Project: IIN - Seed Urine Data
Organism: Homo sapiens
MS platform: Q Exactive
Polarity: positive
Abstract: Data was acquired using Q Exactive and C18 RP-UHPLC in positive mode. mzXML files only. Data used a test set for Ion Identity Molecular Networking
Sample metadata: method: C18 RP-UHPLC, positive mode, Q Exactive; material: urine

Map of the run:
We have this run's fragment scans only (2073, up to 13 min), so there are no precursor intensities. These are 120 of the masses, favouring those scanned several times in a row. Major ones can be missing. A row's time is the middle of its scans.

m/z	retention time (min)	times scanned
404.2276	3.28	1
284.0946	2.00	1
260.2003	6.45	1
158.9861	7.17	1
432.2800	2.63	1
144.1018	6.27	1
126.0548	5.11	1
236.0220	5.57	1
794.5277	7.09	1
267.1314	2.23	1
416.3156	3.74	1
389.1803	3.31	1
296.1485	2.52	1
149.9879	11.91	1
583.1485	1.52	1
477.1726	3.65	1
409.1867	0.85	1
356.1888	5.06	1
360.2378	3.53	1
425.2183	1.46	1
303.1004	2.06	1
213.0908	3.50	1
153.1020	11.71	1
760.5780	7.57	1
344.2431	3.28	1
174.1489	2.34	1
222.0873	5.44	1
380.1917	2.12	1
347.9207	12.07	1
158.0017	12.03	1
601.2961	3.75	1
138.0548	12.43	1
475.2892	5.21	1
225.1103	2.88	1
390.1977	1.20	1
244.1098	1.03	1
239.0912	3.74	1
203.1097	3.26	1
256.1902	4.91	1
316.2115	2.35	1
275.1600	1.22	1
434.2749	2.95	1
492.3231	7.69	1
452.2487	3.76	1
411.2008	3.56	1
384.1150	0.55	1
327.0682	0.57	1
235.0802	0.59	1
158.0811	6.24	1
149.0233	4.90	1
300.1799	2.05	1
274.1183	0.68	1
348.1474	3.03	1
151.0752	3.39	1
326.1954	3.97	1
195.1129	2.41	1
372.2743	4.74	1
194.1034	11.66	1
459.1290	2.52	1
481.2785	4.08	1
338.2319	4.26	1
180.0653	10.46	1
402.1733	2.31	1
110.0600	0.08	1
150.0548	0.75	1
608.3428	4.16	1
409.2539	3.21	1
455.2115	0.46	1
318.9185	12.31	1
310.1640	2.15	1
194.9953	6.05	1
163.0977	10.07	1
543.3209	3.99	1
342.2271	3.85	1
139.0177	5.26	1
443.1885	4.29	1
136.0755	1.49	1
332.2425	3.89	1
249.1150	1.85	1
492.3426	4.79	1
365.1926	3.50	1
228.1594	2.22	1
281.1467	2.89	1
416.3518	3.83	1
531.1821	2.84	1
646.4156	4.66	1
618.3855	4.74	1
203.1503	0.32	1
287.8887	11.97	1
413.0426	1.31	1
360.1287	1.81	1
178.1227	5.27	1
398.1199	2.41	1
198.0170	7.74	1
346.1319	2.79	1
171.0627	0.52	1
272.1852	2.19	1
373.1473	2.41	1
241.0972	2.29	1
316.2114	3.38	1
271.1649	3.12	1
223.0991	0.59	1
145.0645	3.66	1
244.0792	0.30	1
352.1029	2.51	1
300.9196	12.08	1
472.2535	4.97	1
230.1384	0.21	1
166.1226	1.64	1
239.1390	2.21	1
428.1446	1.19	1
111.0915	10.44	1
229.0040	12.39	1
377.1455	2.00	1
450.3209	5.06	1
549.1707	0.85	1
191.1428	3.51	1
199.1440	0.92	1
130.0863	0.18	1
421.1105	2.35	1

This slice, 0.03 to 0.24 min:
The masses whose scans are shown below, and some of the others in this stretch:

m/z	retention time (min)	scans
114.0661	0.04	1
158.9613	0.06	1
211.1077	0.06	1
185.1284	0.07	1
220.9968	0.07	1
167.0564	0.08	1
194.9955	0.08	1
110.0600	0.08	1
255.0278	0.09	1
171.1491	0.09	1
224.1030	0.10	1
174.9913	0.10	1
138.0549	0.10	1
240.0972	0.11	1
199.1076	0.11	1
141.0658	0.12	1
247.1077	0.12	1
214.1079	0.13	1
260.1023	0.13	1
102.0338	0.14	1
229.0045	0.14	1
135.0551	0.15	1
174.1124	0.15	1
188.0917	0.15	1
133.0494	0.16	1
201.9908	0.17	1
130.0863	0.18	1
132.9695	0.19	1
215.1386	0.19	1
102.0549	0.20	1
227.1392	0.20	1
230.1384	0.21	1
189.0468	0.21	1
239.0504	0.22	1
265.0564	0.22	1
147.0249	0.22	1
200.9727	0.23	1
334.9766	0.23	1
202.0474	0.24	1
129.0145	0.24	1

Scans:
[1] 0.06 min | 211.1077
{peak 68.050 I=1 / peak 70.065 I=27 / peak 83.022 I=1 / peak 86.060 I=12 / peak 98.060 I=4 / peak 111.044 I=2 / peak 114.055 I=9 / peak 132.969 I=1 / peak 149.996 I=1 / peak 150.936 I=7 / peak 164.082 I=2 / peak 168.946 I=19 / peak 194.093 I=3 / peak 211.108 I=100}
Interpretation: Tentatively Cyclic-Pro-hyp, O=C1C2CC(O)CN2C(=O)C2CCCN12 or a related isomer (C10H14N2O3, [M+H]+).
Peaks:
- 70.065 C4H8N+
- 86.060 C4H8NO+
- 98.060 C5H8NO+
- 111.044 C6H7O2+
- 114.055 C5H8NO2+ (C5H7NO lost)
- 211.108 C10H15N2O3+ precursor

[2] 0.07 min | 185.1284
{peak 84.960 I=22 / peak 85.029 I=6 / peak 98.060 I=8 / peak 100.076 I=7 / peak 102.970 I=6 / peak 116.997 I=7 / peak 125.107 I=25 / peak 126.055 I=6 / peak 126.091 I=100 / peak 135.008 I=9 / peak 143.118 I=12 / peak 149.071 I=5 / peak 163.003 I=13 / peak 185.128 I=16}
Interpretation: Likely formula C9H16N2O2 ([M+H]+, ion C9H17N2O2+).
Structure candidates for C9H16N2O2 [M+H]+, most likely first:
- N-[3-(2-oxopyrrolidin-1-yl)propyl]acetamide, CC(=O)NCCCN1CCCC1=O, p=0.46
- something else, p=0.54
Peaks:
- 85.029 C4H5O2+
- 98.060 C5H8NO+ (C4H9NO lost)
- 100.076 C5H10NO+ (C4H7NO lost)
- 125.107 C7H13N2+ (C2H4O2 lost)
- 126.055 C6H8NO2+ (C3H9N lost)
- 126.091 C7H12NO+ (C2H5NO lost)
- 143.118 C7H15N2O+ (C2H2O lost)
- 185.128 C9H17N2O2+ precursor

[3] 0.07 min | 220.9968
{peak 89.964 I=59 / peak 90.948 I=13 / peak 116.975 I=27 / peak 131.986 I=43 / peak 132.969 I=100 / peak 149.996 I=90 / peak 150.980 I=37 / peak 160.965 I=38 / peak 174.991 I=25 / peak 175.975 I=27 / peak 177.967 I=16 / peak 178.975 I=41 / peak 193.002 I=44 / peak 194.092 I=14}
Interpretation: Reads as inorganic or metal-containing ion.

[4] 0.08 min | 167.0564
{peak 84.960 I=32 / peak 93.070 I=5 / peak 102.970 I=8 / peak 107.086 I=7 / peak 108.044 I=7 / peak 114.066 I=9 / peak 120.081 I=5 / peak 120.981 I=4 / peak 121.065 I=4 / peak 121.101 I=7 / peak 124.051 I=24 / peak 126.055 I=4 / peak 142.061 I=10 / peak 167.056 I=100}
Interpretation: Likely formula C6H6N4O2 ([M+H]+, ion C6H7N4O2+).

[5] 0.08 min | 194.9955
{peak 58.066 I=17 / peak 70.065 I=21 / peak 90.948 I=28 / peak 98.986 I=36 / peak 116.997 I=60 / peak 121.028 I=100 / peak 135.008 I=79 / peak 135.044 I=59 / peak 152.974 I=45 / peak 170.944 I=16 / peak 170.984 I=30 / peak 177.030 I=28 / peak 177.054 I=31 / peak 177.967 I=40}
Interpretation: Probably not a sample metabolite as such: calcium adduct ion, CaC2H8N4O2Cl+.

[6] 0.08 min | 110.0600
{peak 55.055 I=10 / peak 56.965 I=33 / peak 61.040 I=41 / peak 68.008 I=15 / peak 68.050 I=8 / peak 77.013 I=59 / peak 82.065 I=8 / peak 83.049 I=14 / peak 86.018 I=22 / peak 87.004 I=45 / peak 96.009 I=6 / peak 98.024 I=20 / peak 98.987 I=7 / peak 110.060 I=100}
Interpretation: Best ion formula, uncertain: C6H8NO+. Much of the strong signal is not assigned to this ion.

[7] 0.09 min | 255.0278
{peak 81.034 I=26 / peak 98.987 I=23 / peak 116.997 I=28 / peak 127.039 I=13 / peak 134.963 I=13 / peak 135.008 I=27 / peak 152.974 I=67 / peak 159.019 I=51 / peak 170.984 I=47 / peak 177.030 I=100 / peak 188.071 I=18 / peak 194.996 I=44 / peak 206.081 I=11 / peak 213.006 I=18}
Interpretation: Reads as inorganic or metal-containing ion. This scan alone may not settle the call.

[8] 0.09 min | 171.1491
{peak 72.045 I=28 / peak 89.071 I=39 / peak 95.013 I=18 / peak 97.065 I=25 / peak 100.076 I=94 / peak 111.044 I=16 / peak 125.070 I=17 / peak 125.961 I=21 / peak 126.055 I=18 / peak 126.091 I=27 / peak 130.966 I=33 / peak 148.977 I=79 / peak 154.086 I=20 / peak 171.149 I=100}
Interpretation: The ion is C9H19N2O+. This scan alone may not settle the call.

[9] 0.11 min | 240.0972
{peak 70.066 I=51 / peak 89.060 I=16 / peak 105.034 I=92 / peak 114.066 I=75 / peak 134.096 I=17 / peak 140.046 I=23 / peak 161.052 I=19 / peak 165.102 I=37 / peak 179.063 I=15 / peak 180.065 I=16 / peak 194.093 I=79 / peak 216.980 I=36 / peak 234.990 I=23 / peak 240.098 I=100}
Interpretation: Best ion formula, uncertain: C10H14N3O4+.
Peaks:
- 70.066 C4H8N+
- 89.060 C4H9O2+
- 105.034 C7H5O+
- 114.066 C4H8N3O+
- 134.096 C9H12N+
- 140.046 C5H6N3O2+
- 165.102 C9H13N2O+ (CHNO3 lost)
- 180.065 C9H10NO3+ (CH4N2O lost)
- 194.093 C9H12N3O2+ (CH2O2 lost)
- 240.098 C10H14N3O4+ precursor

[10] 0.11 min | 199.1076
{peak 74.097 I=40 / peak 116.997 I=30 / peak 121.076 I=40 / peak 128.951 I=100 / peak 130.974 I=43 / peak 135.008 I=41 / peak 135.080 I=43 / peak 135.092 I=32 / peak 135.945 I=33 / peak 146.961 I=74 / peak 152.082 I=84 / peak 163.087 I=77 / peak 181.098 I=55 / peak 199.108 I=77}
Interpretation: The ion is C9H15N2O3+. This scan alone may not settle the call.

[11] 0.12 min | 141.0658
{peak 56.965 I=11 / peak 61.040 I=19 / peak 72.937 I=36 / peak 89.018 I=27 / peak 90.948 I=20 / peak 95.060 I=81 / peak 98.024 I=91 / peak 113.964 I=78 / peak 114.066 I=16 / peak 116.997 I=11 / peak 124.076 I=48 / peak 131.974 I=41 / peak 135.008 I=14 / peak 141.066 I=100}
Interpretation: Likely formula C6H8N2O2 ([M+H]+, ion C6H9N2O2+).

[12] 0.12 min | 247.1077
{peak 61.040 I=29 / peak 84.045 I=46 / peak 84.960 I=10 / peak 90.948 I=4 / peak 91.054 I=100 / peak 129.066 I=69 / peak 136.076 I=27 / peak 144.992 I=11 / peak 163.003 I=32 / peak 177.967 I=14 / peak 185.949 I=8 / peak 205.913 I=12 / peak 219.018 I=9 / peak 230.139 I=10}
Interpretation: Likely Antineoplaston A10, O=C1CCC(NC(=O)Cc2ccccc2)C(=O)N1 or a close isomer (C13H14N2O3, [M+H]+).
Structure candidates for C13H14N2O3 [M+H]+, most likely first:
- Antineoplaston A10, O=C1CCC(NC(=O)Cc2ccccc2)C(=O)N1, p=0.41
- O=C1CCC(NC(=O)C2=CC=CCC=C2)C(=O)N1, p=0.04
- something else, p=0.55
Peaks:
- 84.045 C4H6NO+
- 91.054 C7H7+
- 129.066 C5H9N2O2+
- 136.076 C8H10NO+

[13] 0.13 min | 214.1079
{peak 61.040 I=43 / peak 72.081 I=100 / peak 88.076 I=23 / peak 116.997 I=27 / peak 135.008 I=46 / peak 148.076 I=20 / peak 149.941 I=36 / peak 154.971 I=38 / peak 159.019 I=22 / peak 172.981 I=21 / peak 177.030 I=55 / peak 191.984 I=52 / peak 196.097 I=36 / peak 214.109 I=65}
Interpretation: Mass differences fit H2O to 196.097. Small ions: 88.076 C4H10NO+, 72.081 C4H10N+.

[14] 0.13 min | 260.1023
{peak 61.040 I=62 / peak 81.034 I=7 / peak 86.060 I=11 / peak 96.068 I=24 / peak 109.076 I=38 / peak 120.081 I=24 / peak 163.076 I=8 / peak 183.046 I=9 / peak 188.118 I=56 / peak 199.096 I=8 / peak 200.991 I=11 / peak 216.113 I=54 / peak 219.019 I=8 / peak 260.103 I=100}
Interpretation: Formula candidates: C13H14N3O3+ 0.79. Top candidate: [M+H]+ of C13H13N3O3. Assuming C13H14N3O3+: peaks explained: 216.113 C12H14N3O+, 188.118 C11H14N3+, 163.076 C10H11O2+, 120.081 C8H10N+, 109.076 C6H9N2+, 86.060 C4H8NO+, 81.034 C5H5O+. Mass differences fit CO2 to 216.113.

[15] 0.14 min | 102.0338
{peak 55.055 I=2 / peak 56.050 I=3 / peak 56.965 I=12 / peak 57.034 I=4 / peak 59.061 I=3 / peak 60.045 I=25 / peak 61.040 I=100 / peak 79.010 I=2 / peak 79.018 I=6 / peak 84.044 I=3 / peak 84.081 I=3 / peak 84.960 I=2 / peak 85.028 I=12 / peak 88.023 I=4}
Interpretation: Unknown.

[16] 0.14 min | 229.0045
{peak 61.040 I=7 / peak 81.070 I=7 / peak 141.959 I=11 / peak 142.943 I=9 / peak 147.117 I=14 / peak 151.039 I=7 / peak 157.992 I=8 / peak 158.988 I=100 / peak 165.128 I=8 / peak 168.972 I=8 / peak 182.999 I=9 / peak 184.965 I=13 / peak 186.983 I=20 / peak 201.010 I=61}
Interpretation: Mass differences fit CO to 201.010.

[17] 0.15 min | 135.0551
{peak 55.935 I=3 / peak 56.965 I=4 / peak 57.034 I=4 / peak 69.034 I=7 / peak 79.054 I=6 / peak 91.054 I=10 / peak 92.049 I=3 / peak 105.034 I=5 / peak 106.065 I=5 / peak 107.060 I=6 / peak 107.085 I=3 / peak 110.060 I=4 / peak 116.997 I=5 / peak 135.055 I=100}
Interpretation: The ion is C7H7N2O+.

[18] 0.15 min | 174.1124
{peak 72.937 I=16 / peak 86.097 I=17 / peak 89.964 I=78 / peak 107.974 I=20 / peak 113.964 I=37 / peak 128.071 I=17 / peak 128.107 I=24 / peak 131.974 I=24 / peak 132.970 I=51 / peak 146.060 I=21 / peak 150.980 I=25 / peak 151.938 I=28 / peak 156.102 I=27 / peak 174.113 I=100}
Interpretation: Likely formula C8H15NO3 ([M+H]+, ion C8H16NO3+). Much of the strong signal is not assigned to this ion.

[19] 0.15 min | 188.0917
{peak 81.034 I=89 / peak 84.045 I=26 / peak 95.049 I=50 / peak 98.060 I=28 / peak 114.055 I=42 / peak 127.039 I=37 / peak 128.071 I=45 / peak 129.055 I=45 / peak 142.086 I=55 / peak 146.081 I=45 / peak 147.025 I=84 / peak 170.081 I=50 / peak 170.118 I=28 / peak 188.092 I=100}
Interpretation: Likely formula C8H13NO4 ([M+H]+, ion C8H14NO4+).
Peaks:
- 81.034 C5H5O+
- 84.045 C4H6NO+
- 95.049 C6H7O+ (C2H7NO3 lost)
- 98.060 C5H8NO+ (C3H6O3 lost)
- 114.055 C5H8NO2+ (C3H6O2 lost)
- 127.039 C6H7O3+ (C2H7NO lost)
- 128.071 C6H10NO2+ (C2H4O2 lost)
- 129.055 C6H9O3+ (C2H5NO lost)
- 142.086 C7H12NO2+ (CH2O2 lost)
- 146.081 C6H12NO3+ (C2H2O lost)
- 170.081 C8H12NO3+ (H2O lost)
- 188.092 C8H14NO4+ precursor

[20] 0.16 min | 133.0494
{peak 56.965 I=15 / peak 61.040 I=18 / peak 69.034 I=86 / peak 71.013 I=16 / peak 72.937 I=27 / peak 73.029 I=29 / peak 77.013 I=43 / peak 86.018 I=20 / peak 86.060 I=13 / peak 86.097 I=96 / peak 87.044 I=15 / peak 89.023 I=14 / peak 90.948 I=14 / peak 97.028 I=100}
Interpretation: Mass differences fit 2 H2O to 97.028, CH2O2 to 87.044, C2H4O2 to 73.029, CH2O2 + H2O to 69.034. Small ions: 89.023 C3H5O3+, 87.044 C4H7O2+, 73.029 C3H5O2+, 71.013 C3H3O2+, 69.034 C4H5O+.

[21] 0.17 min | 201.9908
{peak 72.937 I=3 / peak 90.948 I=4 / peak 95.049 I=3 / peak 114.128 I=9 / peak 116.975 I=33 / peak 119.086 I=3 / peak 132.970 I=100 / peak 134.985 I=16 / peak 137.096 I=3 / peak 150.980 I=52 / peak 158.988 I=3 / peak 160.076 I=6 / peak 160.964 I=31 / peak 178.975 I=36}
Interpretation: Reads as inorganic or metal-containing ion.

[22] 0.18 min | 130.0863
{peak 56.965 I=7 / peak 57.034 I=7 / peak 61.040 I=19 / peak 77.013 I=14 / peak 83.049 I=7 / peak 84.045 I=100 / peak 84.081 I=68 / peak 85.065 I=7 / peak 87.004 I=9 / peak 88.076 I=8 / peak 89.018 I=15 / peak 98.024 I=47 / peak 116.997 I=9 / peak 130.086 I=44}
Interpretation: Likely formula C6H11NO2 ([M+H]+, ion C6H12NO2+).
Peaks:
- 57.034 C3H5O+ (C3H7NO lost)
- 83.049 C5H7O+ (CH5NO lost)
- 84.045 C4H6NO+ (C2H6O lost)
- 84.081 C5H10N+ (CH2O2 lost)
- 85.065 C5H9O+ (CH3NO lost)
- 88.076 C4H10NO+ (C2H2O lost)
- 130.086 C6H12NO2+ precursor

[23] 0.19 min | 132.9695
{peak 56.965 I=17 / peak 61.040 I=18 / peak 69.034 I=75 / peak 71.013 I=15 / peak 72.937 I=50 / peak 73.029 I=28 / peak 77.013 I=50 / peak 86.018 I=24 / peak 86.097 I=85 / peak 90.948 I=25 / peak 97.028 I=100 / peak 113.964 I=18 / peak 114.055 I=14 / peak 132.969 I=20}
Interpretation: Unknown.

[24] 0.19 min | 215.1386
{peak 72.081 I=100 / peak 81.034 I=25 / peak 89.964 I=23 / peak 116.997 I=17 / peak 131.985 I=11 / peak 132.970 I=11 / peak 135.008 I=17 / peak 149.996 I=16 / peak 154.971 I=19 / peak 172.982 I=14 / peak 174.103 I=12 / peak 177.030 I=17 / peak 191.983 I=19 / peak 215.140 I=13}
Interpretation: Best ion formula, uncertain: C10H19N2O3+. This scan alone may not settle the call. Much of the strong signal is not assigned to this ion.

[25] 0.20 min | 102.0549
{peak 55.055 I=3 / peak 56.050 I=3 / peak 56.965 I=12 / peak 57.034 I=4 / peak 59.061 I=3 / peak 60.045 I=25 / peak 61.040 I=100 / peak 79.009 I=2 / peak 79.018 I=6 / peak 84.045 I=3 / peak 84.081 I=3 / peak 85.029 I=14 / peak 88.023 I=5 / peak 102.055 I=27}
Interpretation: Likely formula C4H7NO2 ([M+H]+, ion C4H8NO2+). Much of the strong signal is not assigned to this ion.

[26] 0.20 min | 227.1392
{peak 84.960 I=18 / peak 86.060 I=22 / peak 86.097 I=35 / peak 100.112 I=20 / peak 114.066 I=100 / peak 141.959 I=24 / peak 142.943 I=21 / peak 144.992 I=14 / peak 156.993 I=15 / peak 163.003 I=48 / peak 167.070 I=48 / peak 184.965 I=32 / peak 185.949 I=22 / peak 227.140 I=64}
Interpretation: Best ion formula, uncertain: C11H19N2O3+. Another ion of the same compound would help confirm this.

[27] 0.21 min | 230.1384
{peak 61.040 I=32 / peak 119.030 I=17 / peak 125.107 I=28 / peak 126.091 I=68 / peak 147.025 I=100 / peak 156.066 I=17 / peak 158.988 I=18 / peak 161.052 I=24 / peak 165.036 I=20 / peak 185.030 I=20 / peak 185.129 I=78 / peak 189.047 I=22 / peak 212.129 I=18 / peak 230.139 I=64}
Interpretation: Best ion formula, uncertain: C11H20NO4+. Another ion of the same compound would help confirm this. Much of the strong signal is not assigned to this ion.

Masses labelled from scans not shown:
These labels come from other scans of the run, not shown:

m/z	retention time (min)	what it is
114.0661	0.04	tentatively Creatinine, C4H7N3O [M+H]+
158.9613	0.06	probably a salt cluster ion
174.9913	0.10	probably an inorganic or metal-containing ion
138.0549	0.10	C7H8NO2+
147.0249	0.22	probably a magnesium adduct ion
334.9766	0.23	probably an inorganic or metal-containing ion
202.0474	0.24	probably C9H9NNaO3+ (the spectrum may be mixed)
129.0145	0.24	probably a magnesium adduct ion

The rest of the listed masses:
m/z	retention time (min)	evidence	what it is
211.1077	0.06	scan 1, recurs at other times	tentatively Cyclic-Pro-hyp or an isomer, C10H14N2O3 [M+H]+ (perhaps background, or a peak's tail)
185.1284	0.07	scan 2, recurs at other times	probably C9H16N2O2 [M+H]+ (perhaps background, or a peak's tail)
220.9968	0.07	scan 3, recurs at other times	probably an inorganic or metal-containing ion (perhaps background, or a peak's tail)
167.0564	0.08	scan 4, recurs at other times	probably C6H6N4O2 [M+H]+ (perhaps background, or a peak's tail)
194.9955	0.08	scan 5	probably a calcium adduct ion
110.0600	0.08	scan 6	tentatively C6H8NO+ (the spectrum may be mixed)
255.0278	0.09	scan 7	probably an inorganic or metal-containing ion
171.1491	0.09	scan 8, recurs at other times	probably C9H19N2O+ (perhaps background, or a peak's tail)
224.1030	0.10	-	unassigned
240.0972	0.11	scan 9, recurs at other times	tentatively C10H14N3O4+ (perhaps background, or a peak's tail)
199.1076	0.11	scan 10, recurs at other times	probably C9H15N2O3+ (perhaps background, or a peak's tail)
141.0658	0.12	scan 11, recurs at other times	probably C6H8N2O2 [M+H]+ (perhaps background, or a peak's tail)
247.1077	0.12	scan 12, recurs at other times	likely Antineoplaston A10 or an isomer, C13H14N2O3 [M+H]+ (perhaps background, or a peak's tail)
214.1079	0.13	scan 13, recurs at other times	unassigned (perhaps background, or a peak's tail)
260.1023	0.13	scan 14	unassigned
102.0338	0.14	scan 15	unassigned
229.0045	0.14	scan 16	unassigned
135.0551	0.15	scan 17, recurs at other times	probably C7H7N2O+ (perhaps background, or a peak's tail)
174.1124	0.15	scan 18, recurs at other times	probably C8H15NO3 [M+H]+ (the spectrum may be mixed) (perhaps background, or a peak's tail)
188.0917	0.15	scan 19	probably C8H13NO4 [M+H]+
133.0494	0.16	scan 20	unassigned
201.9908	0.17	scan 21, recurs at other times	probably an inorganic or metal-containing ion (perhaps background, or a peak's tail)
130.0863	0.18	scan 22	probably C6H11NO2 [M+H]+
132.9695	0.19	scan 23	unassigned
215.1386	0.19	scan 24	tentatively C10H19N2O3+ (the spectrum may be mixed)
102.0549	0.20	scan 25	probably C4H7NO2 [M+H]+ (the spectrum may be mixed)
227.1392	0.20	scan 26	tentatively C11H19N2O3+
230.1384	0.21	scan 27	tentatively C11H20NO4+ (the spectrum may be mixed)
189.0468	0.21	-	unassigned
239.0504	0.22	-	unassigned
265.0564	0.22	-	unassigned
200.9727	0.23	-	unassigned